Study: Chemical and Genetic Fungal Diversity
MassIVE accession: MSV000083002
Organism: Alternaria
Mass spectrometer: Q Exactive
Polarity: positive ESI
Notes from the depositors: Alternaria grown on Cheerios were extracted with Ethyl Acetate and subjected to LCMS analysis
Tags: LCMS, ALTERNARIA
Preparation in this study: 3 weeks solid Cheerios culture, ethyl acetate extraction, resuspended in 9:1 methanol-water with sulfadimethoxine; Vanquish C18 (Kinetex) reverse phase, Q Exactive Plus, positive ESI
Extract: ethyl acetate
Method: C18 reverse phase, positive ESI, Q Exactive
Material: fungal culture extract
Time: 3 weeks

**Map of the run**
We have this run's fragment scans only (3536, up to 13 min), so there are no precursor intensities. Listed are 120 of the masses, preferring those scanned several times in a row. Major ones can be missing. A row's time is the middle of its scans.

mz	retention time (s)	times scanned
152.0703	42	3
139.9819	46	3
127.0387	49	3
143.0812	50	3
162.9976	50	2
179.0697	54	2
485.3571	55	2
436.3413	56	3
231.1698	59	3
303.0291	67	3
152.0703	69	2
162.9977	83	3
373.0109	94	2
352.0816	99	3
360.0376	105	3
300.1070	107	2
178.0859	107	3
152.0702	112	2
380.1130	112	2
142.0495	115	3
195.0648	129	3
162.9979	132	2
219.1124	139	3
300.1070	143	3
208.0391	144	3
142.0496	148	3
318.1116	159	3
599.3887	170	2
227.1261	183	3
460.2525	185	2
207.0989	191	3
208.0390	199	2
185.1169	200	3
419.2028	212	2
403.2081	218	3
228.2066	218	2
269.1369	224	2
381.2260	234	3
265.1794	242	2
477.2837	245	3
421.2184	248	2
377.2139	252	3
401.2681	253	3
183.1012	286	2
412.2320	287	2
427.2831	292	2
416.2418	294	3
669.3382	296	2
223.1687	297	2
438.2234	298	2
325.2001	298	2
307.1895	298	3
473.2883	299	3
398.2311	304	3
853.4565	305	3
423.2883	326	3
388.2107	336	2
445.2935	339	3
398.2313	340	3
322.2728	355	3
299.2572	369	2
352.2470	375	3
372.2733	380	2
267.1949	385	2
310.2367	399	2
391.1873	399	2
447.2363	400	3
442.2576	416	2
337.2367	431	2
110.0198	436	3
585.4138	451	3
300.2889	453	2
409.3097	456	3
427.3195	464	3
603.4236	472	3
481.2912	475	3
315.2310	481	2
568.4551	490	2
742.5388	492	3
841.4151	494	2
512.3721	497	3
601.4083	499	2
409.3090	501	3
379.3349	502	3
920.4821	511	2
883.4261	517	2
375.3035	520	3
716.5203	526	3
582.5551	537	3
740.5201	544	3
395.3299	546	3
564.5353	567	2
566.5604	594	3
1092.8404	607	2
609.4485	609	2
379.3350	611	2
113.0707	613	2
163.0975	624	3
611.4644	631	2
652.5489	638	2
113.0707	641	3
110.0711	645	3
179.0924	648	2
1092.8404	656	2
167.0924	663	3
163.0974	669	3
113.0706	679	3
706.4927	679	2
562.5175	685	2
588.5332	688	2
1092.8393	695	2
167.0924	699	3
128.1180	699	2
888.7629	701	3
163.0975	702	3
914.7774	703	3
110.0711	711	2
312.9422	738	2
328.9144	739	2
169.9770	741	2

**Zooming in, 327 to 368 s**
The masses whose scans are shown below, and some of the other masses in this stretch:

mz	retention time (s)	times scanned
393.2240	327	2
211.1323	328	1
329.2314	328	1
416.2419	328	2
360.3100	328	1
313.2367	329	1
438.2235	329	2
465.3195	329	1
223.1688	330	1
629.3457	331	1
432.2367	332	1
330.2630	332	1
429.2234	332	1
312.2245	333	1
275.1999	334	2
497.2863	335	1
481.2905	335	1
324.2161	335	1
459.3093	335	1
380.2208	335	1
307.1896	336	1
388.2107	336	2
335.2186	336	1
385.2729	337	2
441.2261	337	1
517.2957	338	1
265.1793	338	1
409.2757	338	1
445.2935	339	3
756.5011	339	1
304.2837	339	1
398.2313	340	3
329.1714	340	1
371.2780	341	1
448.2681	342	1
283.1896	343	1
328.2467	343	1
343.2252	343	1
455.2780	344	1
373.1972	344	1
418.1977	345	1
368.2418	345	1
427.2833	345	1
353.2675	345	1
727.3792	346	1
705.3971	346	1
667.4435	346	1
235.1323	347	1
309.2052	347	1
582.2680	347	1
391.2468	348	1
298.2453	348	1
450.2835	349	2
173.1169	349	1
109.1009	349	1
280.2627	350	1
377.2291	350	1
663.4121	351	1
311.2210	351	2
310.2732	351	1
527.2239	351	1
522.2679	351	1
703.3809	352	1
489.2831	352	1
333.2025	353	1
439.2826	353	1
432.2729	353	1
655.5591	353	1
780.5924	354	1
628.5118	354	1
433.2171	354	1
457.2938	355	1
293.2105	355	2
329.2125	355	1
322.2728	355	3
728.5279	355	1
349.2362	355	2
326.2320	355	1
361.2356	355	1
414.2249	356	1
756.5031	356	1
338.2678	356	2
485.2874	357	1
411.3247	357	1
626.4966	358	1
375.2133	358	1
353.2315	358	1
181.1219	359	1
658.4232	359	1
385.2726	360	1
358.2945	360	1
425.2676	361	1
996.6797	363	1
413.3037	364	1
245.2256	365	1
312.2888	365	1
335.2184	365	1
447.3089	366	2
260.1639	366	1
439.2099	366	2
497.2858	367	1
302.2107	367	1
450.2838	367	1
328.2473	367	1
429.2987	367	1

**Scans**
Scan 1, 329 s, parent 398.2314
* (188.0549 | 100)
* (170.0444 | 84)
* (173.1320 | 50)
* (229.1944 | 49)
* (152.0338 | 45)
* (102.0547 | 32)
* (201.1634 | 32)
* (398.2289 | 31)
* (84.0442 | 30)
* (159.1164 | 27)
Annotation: C24H32NO4+; most likely C24H31NO4 as [M+H]+. No structure assigned.
Possible structures for C24H31NO4 [M+H]+ (probability): Altercrasin E, CC=CC1C=C2C=CC3CC(C)CCC3C2(C)C(=O)C12C(=O)NC(C(C)O)C2=O (15%) | CC=CC=CC1C=CC2CC(C)C=CC2C1(C)C(O)=C1C(=O)NC(C(C)O)C1=O (in silico) (10%) | not listed (75%)
Peak assignments: 84.0442 C4H6NO+ | 102.0547 C4H8NO2+ | 152.0338 C7H6NO3+ | 159.1164 C12H15+ | 170.0444 C7H8NO4+ | 173.1320 C13H17+ | 201.1634 C15H21+ | 229.1944 C17H25+ | 398.2289 C24H32NO4+ precursor

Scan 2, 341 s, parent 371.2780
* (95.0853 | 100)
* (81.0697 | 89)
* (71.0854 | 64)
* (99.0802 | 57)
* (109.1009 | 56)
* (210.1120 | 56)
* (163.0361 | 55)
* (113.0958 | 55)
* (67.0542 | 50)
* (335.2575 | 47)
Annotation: C21H39O5+; most likely C21H38O5 as [M+H]+. No structure assigned.
Peak assignments: 67.0542 C5H7+ | 71.0854 C5H11+ | 81.0697 C6H9+ | 95.0853 C7H11+ | 99.0802 C6H11O+ | 109.1009 C8H13+ | 113.0958 C7H13O+ | 335.2575 C21H35O3+

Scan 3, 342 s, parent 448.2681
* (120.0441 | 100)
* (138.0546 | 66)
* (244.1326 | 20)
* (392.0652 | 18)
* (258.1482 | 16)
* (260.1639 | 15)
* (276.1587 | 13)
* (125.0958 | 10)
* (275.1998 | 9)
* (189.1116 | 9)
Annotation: Composition C25H38NO6+; not identified further.
Peak assignments: 120.0441 C7H6NO+ | 125.0958 C8H13O+ | 138.0546 C7H8NO2+ | 189.1116 C9H17O4+ | 244.1326 C15H18NO2+ | 258.1482 C16H20NO2+ | 260.1639 C16H22NO2+ | 275.1998 C18H27O2+ | 276.1587 C16H22NO3+

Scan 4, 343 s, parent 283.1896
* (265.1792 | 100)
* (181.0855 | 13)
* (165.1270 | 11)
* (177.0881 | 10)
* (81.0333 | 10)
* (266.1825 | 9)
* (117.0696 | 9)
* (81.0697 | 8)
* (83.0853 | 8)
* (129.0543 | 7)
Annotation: C16H27O4+; most likely C16H26O4 as [M+H]+. No structure assigned.
Peak assignments: 81.0333 C5H5O+ | 81.0697 C6H9+ | 83.0853 C6H11+ | 117.0696 C9H9+ | 129.0543 C6H9O3+ | 165.1270 C11H17O+ | 181.0855 C10H13O3+ | 265.1792 C16H25O3+

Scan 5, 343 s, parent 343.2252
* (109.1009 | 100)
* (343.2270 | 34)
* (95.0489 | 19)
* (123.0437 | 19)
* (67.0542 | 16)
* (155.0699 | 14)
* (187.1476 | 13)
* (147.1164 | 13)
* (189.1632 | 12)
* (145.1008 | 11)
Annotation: Composition C22H31O3+; not identified further. Likely class: Prenol lipids.
Peak assignments: 67.0542 C5H7+ | 95.0489 C6H7O+ | 109.1009 C8H13+ | 123.0437 C7H7O2+ | 145.1008 C11H13+ | 147.1164 C11H15+ | 155.0699 C8H11O3+ | 187.1476 C14H19+ | 189.1632 C14H21+ | 343.2270 C22H31O3+ precursor

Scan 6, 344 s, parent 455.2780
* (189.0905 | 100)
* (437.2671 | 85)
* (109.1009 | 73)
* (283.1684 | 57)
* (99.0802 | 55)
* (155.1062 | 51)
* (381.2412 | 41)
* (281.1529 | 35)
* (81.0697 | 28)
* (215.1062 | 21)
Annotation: Composition C28H39O5+; not identified further.
Peak assignments: 81.0697 C6H9+ | 99.0802 C6H11O+ | 109.1009 C8H13+ | 155.1062 C9H15O2+ | 189.0905 C12H13O2+ | 215.1062 C14H15O2+ | 281.1529 C19H21O2+ | 283.1684 C19H23O2+ | 381.2412 C25H33O3+ | 437.2671 C28H37O4+

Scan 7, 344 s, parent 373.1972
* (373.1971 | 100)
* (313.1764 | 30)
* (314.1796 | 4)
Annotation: C20H30NaO5+; most likely C20H30O5 as [M+Na]+. No structure assigned.
Possible structures for C20H30O5 [M+Na]+ (probability): CCC=CCC1C(=O)C=CC1(CCCCCCCC(=O)O)OC(C)=O (9%) | CCC=CCC1=C(CCCCC(CCC(=O)O)OC(C)=O)CCC1=O (5%) | not listed (86%)
Peak assignments: 313.1764 C18H26NaO3+ | 373.1971 C20H30NaO5+ precursor

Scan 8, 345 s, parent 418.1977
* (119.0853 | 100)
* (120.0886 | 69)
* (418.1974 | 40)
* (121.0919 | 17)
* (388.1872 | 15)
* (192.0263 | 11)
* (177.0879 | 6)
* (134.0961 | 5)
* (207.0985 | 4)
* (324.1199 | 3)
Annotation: Composition C24H29NNaO4+; not identified further. Another ion of the same compound would help confirm this.
Peak assignments: 119.0853 C9H11+ | 134.0961 C9H12N+ | 177.0879 C9H14NaO2+ | 192.0263 C7H7NNaO4+ | 207.0985 C10H16NaO3+ | 388.1872 C23H27NNaO3+ | 418.1974 C24H29NNaO4+ precursor

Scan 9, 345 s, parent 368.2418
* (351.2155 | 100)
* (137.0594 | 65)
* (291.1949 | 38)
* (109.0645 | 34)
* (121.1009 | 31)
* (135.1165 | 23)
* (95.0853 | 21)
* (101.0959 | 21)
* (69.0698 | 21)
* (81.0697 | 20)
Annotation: Appears at about the same time as scan 7, and the two masses fit one molecule, C20H30O5, as [M+Na]+ there and [M+NH4]+ here. The ion is then C20H34NO5+.
Peak assignments: 69.0698 C5H9+ | 81.0697 C6H9+ | 95.0853 C7H11+ | 101.0959 C6H13O+ | 109.0645 C7H9O+ | 135.1165 C10H15+ | 137.0594 C8H9O2+ | 291.1949 C18H27O3+ | 351.2155 C20H31O5+

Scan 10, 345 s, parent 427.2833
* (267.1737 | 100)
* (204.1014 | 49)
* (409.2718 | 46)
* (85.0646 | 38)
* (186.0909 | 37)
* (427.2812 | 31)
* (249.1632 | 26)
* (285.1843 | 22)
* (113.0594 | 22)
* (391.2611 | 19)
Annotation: Composition C27H39O4+; not identified further.
Peak assignments: 85.0646 C5H9O+ | 113.0594 C6H9O2+ | 249.1632 C19H21+ | 267.1737 C19H23O+ | 285.1843 C19H25O2+ | 391.2611 C27H35O2+ | 409.2718 C27H37O3+ | 427.2812 C27H39O4+ precursor

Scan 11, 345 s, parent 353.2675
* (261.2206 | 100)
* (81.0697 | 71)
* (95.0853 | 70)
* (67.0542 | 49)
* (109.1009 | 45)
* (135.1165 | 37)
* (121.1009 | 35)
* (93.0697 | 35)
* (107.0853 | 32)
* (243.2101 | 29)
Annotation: Appears at about the same time as scan 2, and together they fit one molecule, C21H38O5, as [M+H]+ there and [M+H-H2O]+ here. From this scan alone: [M+H]+ of MG 18:3, C21H36O4.
Peak assignments: 67.0542 C5H7+ | 81.0697 C6H9+ | 93.0697 C7H9+ | 95.0853 C7H11+ | 107.0853 C8H11+ | 109.1009 C8H13+ | 135.1165 C10H15+ | 243.2101 C18H27+ | 261.2206 C18H29O+

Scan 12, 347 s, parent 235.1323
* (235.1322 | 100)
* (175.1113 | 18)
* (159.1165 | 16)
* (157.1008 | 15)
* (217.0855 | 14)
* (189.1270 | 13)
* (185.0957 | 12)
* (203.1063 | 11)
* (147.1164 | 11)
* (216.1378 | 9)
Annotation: Composition C14H19O3+; not identified further. Likely class: Pyrans.
Peak assignments: 147.1164 C11H15+ | 157.1008 C12H13+ | 159.1165 C12H15+ | 175.1113 C12H15O+ | 185.0957 C13H13O+ | 189.1270 C13H17O+ | 203.1063 C13H15O2+ | 235.1322 C14H19O3+ precursor

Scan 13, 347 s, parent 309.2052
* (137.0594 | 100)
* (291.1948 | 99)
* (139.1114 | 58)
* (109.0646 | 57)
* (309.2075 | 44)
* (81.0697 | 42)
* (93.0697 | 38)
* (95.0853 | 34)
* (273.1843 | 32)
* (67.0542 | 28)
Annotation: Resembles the [M+H-2H2O]+ spectrum of FA 18:2;O3 (m/z 293.2111); the precursor differs by +O. Ion formula C18H29O4+. Treat the relationship as a lead only.
Peak assignments: 67.0542 C5H7+ | 81.0697 C6H9+ | 93.0697 C7H9+ | 95.0853 C7H11+ | 109.0646 C7H9O+ | 137.0594 C8H9O2+ | 139.1114 C9H15O+ | 273.1843 C18H25O2+ | 291.1948 C18H27O3+ | 309.2075 C18H29O4+ precursor

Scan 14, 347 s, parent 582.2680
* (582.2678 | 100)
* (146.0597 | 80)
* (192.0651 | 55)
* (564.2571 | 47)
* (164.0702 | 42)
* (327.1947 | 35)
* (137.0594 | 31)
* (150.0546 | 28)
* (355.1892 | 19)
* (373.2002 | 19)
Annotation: Best ion formula, uncertain: C32H40NO9+.
Peak assignments: 137.0594 C8H9O2+ | 146.0597 C9H8NO+ | 150.0546 C8H8NO2+ | 164.0702 C9H10NO2+ | 192.0651 C10H10NO3+ | 327.1947 C21H27O3+ | 355.1892 C22H27O4+ | 373.2002 C22H29O5+ | 564.2571 C32H38NO8+ | 582.2678 C32H40NO9+ precursor

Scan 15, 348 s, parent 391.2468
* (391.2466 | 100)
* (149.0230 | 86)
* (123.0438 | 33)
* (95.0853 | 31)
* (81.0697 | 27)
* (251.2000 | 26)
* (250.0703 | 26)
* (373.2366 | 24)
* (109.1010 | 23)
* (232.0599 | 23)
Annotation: C23H35O5+; most likely C23H34O5 as [M+H]+. No structure assigned.
Peak assignments: 81.0697 C6H9+ | 95.0853 C7H11+ | 109.1010 C8H13+ | 123.0438 C7H7O2+ | 149.0230 C8H5O3+ | 251.2000 C16H27O2+ | 373.2366 C23H33O4+ | 391.2466 C23H35O5+ precursor

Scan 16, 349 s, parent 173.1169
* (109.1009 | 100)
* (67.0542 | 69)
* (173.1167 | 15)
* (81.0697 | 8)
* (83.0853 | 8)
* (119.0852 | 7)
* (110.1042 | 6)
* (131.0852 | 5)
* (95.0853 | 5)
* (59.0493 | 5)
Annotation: Composition C9H17O3+; not identified further.
Peak assignments: 59.0493 C3H7O+ | 67.0542 C5H7+ | 81.0697 C6H9+ | 83.0853 C6H11+ | 95.0853 C7H11+ | 109.1009 C8H13+ | 119.0852 C9H11+ | 173.1167 C9H17O3+ precursor

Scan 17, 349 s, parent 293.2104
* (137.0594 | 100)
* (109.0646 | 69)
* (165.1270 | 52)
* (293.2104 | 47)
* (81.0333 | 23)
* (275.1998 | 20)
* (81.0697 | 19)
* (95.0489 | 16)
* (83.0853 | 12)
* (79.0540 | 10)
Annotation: Composition C18H29O3+; not identified further.
Peak assignments: 79.0540 C6H7+ | 81.0333 C5H5O+ | 81.0697 C6H9+ | 83.0853 C6H11+ | 95.0489 C6H7O+ | 109.0646 C7H9O+ | 137.0594 C8H9O2+ | 165.1270 C11H17O+ | 275.1998 C18H27O2+ | 293.2104 C18H29O3+ precursor

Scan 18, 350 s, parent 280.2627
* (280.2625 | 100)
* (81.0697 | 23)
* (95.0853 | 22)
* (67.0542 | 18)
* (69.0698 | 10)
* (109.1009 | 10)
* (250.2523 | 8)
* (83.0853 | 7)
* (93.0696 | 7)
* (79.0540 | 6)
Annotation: Composition C18H34NO+; not identified further.
Peak assignments: 67.0542 C5H7+ | 69.0698 C5H9+ | 79.0540 C6H7+ | 81.0697 C6H9+ | 83.0853 C6H11+ | 93.0696 C7H9+ | 95.0853 C7H11+ | 109.1009 C8H13+ | 250.2523 C17H32N+ | 280.2625 C18H34NO+ precursor

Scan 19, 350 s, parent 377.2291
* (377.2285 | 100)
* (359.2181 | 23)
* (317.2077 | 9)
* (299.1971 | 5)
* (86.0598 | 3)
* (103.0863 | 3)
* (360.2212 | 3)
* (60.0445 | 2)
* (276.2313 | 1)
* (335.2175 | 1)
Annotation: C20H34NaO5+; most likely C20H34O5 as [M+Na]+. No structure assigned.
Peak assignments: 299.1971 C18H28NaO2+ | 317.2077 C18H30NaO3+ | 335.2175 C18H32NaO4+ | 359.2181 C20H32NaO4+ | 377.2285 C20H34NaO5+ precursor

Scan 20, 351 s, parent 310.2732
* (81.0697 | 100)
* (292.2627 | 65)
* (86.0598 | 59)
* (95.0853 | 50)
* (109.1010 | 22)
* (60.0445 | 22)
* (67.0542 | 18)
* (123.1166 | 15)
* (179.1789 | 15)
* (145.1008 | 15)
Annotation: Composition C19H36NO2+; not identified further.
Peak assignments: 60.0445 C2H6NO+ | 67.0542 C5H7+ | 81.0697 C6H9+ | 86.0598 C4H8NO+ | 95.0853 C7H11+ | 109.1010 C8H13+ | 123.1166 C9H15+ | 145.1008 C11H13+ | 179.1789 C13H23+ | 292.2627 C19H34NO+

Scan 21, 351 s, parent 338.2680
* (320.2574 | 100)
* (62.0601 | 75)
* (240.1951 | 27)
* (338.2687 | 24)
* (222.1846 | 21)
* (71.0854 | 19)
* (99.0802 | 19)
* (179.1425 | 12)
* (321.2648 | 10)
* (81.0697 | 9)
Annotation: Likely the lipid NAE 18:3;O (C20H35NO3, [M+H]+).
Peak assignments: 62.0601 C2H8NO+ | 71.0854 C5H11+ | 81.0697 C6H9+ | 99.0802 C6H11O+ | 179.1425 C12H19O+ | 222.1846 C14H24NO+ | 240.1951 C14H26NO2+ | 320.2574 C20H34NO2+ | 321.2648 C20H35NO2+• | 338.2687 C20H36NO3+ precursor

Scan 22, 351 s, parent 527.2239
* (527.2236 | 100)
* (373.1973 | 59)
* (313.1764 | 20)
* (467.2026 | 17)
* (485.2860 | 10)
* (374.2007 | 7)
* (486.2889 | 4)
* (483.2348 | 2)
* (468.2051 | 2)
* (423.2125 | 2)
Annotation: Composition C27H36NaO9+; not identified further.
Peak assignments: 313.1764 C18H26NaO3+ | 373.1973 C20H30NaO5+ | 467.2026 C25H32NaO7+ | 483.2348 C26H36NaO7+ | 527.2236 C27H36NaO9+ precursor

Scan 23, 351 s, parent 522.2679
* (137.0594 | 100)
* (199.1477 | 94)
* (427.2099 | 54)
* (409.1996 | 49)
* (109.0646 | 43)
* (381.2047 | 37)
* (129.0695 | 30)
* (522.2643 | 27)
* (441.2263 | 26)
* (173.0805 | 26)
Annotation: Best ion formula, uncertain: C27H40NO9+.
Peak assignments: 109.0646 C7H9O+ | 129.0695 C10H9+ | 137.0594 C8H9O2+ | 173.0805 C8H13O4+ | 199.1477 C15H19+ | 381.2047 C24H29O4+ | 409.1996 C25H29O5+ | 427.2099 C25H31O6+ | 441.2263 C26H33O6+ | 522.2643 C27H40NO9+ precursor

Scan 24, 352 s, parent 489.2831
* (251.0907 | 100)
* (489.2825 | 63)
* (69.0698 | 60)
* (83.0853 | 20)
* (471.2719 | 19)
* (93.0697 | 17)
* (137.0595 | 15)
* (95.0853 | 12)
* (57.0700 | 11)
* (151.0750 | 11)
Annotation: Best ion formula, uncertain: C28H41O7+.
Peak assignments: 57.0700 C4H9+ | 69.0698 C5H9+ | 83.0853 C6H11+ | 93.0697 C7H9+ | 95.0853 C7H11+ | 137.0595 C8H9O2+ | 151.0750 C9H11O2+ | 251.0907 C13H15O5+ | 471.2719 C28H39O6+ | 489.2825 C28H41O7+ precursor

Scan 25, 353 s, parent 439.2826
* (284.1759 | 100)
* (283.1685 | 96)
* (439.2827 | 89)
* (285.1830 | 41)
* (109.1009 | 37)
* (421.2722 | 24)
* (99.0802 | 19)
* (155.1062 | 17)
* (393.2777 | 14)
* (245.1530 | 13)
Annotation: Composition C28H39O4+; not identified further.
Peak assignments: 99.0802 C6H11O+ | 109.1009 C8H13+ | 155.1062 C9H15O2+ | 245.1530 C16H21O2+ | 283.1685 C19H23O2+ | 284.1759 C19H24O2+• | 393.2777 C27H37O2+ | 421.2722 C28H37O3+ | 439.2827 C28H39O4+ precursor

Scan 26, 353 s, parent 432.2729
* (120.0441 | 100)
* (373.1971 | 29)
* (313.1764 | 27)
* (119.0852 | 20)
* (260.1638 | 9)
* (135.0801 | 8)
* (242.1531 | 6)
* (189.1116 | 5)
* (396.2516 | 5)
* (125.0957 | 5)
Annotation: Composition C25H38NO5+; not identified further.
Peak assignments: 119.0852 C9H11+ | 120.0441 C7H6NO+ | 125.0957 C8H13O+ | 135.0801 C9H11O+ | 189.1116 C9H17O4+ | 242.1531 C16H20NO+ | 260.1638 C16H22NO2+ | 396.2516 C25H34NO3+

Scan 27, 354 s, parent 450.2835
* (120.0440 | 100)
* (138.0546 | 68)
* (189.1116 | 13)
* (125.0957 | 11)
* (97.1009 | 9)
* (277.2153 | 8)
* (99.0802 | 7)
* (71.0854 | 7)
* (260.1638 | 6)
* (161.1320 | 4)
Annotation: C25H40NO6+; most likely C25H39NO6 as [M+H]+. No structure assigned.
Peak assignments: 71.0854 C5H11+ | 97.1009 C7H13+ | 99.0802 C6H11O+ | 120.0440 C7H6NO+ | 125.0957 C8H13O+ | 138.0546 C7H8NO2+ | 161.1320 C12H17+ | 189.1116 C9H17O4+ | 260.1638 C16H22NO2+ | 277.2153 C18H29O2+

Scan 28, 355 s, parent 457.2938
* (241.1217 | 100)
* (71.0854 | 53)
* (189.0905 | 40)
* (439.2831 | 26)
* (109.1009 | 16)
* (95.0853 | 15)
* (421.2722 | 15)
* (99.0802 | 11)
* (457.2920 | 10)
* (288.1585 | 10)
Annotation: Composition C28H41O5+; not identified further.
Peak assignments: 71.0854 C5H11+ | 95.0853 C7H11+ | 99.0802 C6H11O+ | 109.1009 C8H13+ | 189.0905 C12H13O2+ | 241.1217 C16H17O2+ | 421.2722 C28H37O3+ | 439.2831 C28H39O4+ | 457.2920 C28H41O5+ precursor

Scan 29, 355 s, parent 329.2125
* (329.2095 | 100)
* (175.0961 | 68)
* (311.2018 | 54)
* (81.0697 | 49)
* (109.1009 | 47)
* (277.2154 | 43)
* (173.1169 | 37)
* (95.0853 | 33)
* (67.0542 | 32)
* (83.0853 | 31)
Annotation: Best ion formula, uncertain: C21H29O3+.
Peak assignments: 67.0542 C5H7+ | 81.0697 C6H9+ | 83.0853 C6H11+ | 95.0853 C7H11+ | 109.1009 C8H13+ | 173.1169 C9H17O3+ | 329.2095 C21H29O3+ precursor

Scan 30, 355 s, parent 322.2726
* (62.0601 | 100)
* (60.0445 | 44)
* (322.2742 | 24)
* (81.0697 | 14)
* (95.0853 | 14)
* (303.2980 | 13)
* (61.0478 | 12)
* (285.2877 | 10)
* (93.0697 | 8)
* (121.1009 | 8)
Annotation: Fragments are those of a N-acylethanolamine. Mass fits NAE 18:3, C20H35NO2, as [M+H]+.
Peak assignments: 60.0445 C2H6NO+ | 62.0601 C2H8NO+ | 81.0697 C6H9+ | 93.0697 C7H9+ | 95.0853 C7H11+ | 322.2742 C20H36NO2+ precursor

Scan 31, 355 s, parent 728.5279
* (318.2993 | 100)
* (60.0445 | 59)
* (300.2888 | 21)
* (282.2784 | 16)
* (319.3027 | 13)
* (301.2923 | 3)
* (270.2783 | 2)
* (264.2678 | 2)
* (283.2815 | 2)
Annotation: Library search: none. Tentative formulas, best first: C40H74NO10+ 0.78. Assuming C40H74NO10+: fragment formulas: 318.2993 C18H40NO3+, 300.2888 C18H38NO2+, 282.2784 C18H36NO+, 60.0445 C2H6NO+.

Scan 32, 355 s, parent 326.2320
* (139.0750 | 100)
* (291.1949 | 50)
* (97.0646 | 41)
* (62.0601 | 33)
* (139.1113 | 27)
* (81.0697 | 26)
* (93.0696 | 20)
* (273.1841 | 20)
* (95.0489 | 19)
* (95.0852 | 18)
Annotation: Composition C18H32NO4+; not identified further.
Peak assignments: 81.0697 C6H9+ | 93.0696 C7H9+ | 95.0489 C6H7O+ | 95.0852 C7H11+ | 97.0646 C6H9O+ | 139.0750 C8H11O2+ | 139.1113 C9H15O+ | 273.1841 C18H25O2+ | 291.1949 C18H27O3+

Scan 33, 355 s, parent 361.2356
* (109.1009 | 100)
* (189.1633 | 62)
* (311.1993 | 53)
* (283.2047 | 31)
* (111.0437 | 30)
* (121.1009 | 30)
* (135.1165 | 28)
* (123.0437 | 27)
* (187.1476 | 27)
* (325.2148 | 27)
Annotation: Composition C22H33O4+; not identified further. Likely class: Prenol lipids.
Peak assignments: 109.1009 C8H13+ | 111.0437 C6H7O2+ | 123.0437 C7H7O2+ | 135.1165 C10H15+ | 187.1476 C14H19+ | 189.1633 C14H21+ | 283.2047 C20H27O+ | 311.1993 C21H27O2+ | 325.2148 C22H29O2+

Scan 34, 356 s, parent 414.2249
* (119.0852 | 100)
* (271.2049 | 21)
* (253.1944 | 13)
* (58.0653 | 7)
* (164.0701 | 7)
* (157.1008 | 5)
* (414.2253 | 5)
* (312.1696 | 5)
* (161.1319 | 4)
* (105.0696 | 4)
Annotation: Composition C24H32NO5+; not identified further.
Peak assignments: 58.0653 C3H8N+ | 105.0696 C8H9+ | 119.0852 C9H11+ | 157.1008 C12H13+ | 161.1319 C12H17+ | 164.0701 C9H10NO2+ | 253.1944 C19H25+ | 271.2049 C19H27O+ | 414.2253 C24H32NO5+ precursor

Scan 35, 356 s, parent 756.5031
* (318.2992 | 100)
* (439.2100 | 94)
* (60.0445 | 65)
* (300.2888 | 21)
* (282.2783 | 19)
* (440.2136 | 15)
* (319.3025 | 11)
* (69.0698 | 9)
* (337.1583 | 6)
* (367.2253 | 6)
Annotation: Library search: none. No formula scored well. By mass alone: 69.0698 C5H9+, 60.0445 C2H6NO+.

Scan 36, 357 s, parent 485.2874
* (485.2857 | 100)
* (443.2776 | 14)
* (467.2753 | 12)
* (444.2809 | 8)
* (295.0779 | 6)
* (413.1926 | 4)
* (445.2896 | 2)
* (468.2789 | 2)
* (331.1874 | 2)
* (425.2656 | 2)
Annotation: C27H42NaO6+; most likely C27H42O6 as [M+Na]+. No structure assigned. Likely class: Steroids and steroid derivatives.
Peak assignments: 331.1874 C18H28NaO4+ | 413.1926 C22H30NaO6+ | 425.2656 C25H38NaO4+ | 443.2776 C27H39O5+ | 467.2753 C27H40NaO5+ | 485.2857 C27H42NaO6+ precursor

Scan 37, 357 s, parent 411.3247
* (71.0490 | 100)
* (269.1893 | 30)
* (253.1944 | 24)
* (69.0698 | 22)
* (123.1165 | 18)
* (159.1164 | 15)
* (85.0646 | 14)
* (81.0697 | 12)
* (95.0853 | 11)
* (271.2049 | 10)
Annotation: Composition C28H43O2+; not identified further. Likely class: Steroids and steroid derivatives.
Peak assignments: 69.0698 C5H9+ | 71.0490 C4H7O+ | 81.0697 C6H9+ | 85.0646 C5H9O+ | 95.0853 C7H11+ | 123.1165 C9H15+ | 159.1164 C12H15+ | 253.1944 C19H25+ | 269.1893 C19H25O+ | 271.2049 C19H27O+

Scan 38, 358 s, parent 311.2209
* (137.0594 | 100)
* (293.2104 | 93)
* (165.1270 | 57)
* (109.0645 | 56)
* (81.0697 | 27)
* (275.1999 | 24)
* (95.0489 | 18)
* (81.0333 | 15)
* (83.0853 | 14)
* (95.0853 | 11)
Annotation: Composition C18H31O4+; not identified further.
Peak assignments: 81.0333 C5H5O+ | 81.0697 C6H9+ | 83.0853 C6H11+ | 95.0489 C6H7O+ | 95.0853 C7H11+ | 109.0645 C7H9O+ | 137.0594 C8H9O2+ | 165.1270 C11H17O+ | 275.1999 C18H27O2+ | 293.2104 C18H29O3+

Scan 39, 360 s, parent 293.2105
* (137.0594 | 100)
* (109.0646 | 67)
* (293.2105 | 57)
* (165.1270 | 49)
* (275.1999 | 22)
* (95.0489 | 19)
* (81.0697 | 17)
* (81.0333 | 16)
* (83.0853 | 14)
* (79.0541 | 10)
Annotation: Composition C18H29O3+; not identified further.
Peak assignments: 79.0541 C6H7+ | 81.0333 C5H5O+ | 81.0697 C6H9+ | 83.0853 C6H11+ | 95.0489 C6H7O+ | 109.0646 C7H9O+ | 137.0594 C8H9O2+ | 165.1270 C11H17O+ | 275.1999 C18H27O2+ | 293.2105 C18H29O3+ precursor

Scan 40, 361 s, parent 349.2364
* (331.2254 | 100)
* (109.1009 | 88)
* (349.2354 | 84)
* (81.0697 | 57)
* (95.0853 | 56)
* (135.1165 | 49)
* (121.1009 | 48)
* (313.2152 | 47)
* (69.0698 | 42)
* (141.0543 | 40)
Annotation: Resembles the [M+H-2H2O]+ spectrum of FA 18:2;O3 (m/z 293.2111); the precursor differs by +C3H4O. That gives C21H33O4+. The scaffold is a hypothesis.
Peak assignments: 69.0698 C5H9+ | 81.0697 C6H9+ | 95.0853 C7H11+ | 109.1009 C8H13+ | 135.1165 C10H15+ | 313.2152 C21H29O2+ | 331.2254 C21H31O3+ | 349.2354 C21H33O4+ precursor

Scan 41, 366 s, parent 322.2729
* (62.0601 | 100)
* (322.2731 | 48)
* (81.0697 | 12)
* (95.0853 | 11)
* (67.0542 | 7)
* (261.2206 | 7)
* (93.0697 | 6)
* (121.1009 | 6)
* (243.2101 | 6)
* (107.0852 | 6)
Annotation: Tentatively the lipid NAE 18:3 (C20H35NO2, [M+H]+).
Peak assignments: 62.0601 C2H8NO+ | 67.0542 C5H7+ | 81.0697 C6H9+ | 93.0697 C7H9+ | 95.0853 C7H11+ | 107.0852 C8H11+ | 243.2101 C18H27+ | 261.2206 C18H29O+ | 322.2731 C20H36NO2+ precursor

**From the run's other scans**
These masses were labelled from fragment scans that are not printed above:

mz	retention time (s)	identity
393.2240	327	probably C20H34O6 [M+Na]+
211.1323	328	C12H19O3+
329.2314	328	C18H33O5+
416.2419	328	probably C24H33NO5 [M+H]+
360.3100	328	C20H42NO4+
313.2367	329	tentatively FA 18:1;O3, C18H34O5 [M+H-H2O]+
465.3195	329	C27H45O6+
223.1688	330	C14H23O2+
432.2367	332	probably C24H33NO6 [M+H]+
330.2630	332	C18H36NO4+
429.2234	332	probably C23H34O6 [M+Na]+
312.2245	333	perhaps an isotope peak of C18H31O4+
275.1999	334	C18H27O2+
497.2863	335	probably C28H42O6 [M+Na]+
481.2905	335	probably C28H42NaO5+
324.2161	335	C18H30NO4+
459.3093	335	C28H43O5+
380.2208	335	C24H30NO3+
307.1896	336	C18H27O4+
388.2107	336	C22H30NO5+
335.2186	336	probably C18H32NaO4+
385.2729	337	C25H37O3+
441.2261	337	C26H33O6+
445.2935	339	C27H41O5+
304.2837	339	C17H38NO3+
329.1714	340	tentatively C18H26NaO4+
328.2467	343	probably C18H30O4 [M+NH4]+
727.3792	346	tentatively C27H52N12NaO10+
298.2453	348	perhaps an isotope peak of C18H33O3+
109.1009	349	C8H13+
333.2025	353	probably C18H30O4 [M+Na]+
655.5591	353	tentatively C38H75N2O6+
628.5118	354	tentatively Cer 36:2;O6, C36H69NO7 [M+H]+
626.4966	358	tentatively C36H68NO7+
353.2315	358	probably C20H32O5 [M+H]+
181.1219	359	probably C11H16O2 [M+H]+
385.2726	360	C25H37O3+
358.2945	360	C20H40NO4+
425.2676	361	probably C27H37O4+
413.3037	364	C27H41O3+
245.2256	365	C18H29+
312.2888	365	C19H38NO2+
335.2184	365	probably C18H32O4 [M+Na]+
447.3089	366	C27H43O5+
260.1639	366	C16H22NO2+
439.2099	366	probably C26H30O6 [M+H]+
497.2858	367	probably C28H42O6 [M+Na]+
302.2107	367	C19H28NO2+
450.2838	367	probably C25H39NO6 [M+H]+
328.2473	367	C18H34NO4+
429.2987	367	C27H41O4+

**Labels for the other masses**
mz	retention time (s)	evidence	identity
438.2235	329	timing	probably [M+Na]+ of the molecule that gives 416.2419 (C24H33NO5)
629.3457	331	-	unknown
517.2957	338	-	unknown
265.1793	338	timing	probably [M+H-H2O]+ of the molecule that gives 283.1896 (C16H26O4)
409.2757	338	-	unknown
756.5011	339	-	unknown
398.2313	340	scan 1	probably C24H31NO4 [M+H]+
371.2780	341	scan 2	probably C21H38O5 [M+H]+
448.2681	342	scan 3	C25H38NO6+
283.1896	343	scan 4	probably C16H26O4 [M+H]+
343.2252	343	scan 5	C22H31O3+
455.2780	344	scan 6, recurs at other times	C28H39O5+ (perhaps background, or a peak's tail)
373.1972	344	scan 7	probably C20H30O5 [M+Na]+
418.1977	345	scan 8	probably C24H29NNaO4+
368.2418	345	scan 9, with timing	probably [M+NH4]+ of the molecule that gives 373.1972 (C20H30O5)
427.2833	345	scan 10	C27H39O4+
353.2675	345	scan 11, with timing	MG 18:3, C21H36O4 [M+H]+, though it may just be [M+H-H2O]+ of the molecule that gives 371.2780 (C21H38O5)
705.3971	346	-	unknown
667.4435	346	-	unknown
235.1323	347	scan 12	C14H19O3+
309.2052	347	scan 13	C18H29O4+
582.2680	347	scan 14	tentatively C32H40NO9+
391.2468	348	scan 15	probably C23H34O5 [M+H]+
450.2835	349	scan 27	probably C25H39NO6 [M+H]+
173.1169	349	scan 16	C9H17O3+
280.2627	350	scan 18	C18H34NO+
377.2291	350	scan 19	probably C20H34O5 [M+Na]+
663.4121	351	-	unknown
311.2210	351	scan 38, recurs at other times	C18H31O4+ (perhaps background, or a peak's tail)
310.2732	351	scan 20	C19H36NO2+
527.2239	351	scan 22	C27H36NaO9+
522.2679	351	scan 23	tentatively C27H40NO9+
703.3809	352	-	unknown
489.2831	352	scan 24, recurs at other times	tentatively C28H41O7+ (perhaps background, or a peak's tail)
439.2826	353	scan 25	C28H39O4+
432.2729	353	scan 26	C25H38NO5+
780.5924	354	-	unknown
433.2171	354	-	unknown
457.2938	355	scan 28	C28H41O5+
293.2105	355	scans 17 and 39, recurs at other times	C18H29O3+ (perhaps background, or a peak's tail)
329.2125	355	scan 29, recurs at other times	tentatively C21H29O3+ (perhaps background, or a peak's tail)
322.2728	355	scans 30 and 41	NAE 18:3, C20H35NO2 [M+H]+
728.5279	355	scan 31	unknown
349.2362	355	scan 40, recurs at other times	C21H33O4+ (perhaps background, or a peak's tail)
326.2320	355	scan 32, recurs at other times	C18H32NO4+ (perhaps background, or a peak's tail)
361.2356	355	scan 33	C22H33O4+
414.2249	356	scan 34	C24H32NO5+
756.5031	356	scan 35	unknown
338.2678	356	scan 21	likely NAE 18:3;O, C20H35NO3 [M+H]+
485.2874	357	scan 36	probably C27H42O6 [M+Na]+
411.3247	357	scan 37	C28H43O2+
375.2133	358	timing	probably [M+Na]+ of the molecule that gives 353.2315 (C20H32O5)
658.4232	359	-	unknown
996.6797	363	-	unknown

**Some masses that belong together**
- At 328 s, 2 masses probably come from one molecule, C24H33NO5: 416.2419 [M+H]+ and 438.2235 [M+Na]+.
- At 343 s, 2 masses probably come from one molecule, C16H26O4: 283.1896 [M+H]+ and 265.1793 [M+H-H2O]+.
- At 344 s, 2 masses probably come from one molecule, C20H30O5: 373.1972 [M+Na]+ and 368.2418 [M+NH4]+.
- At 358 s, 2 masses probably come from one molecule, C20H32O5: 353.2315 [M+H]+ and 375.2133 [M+Na]+.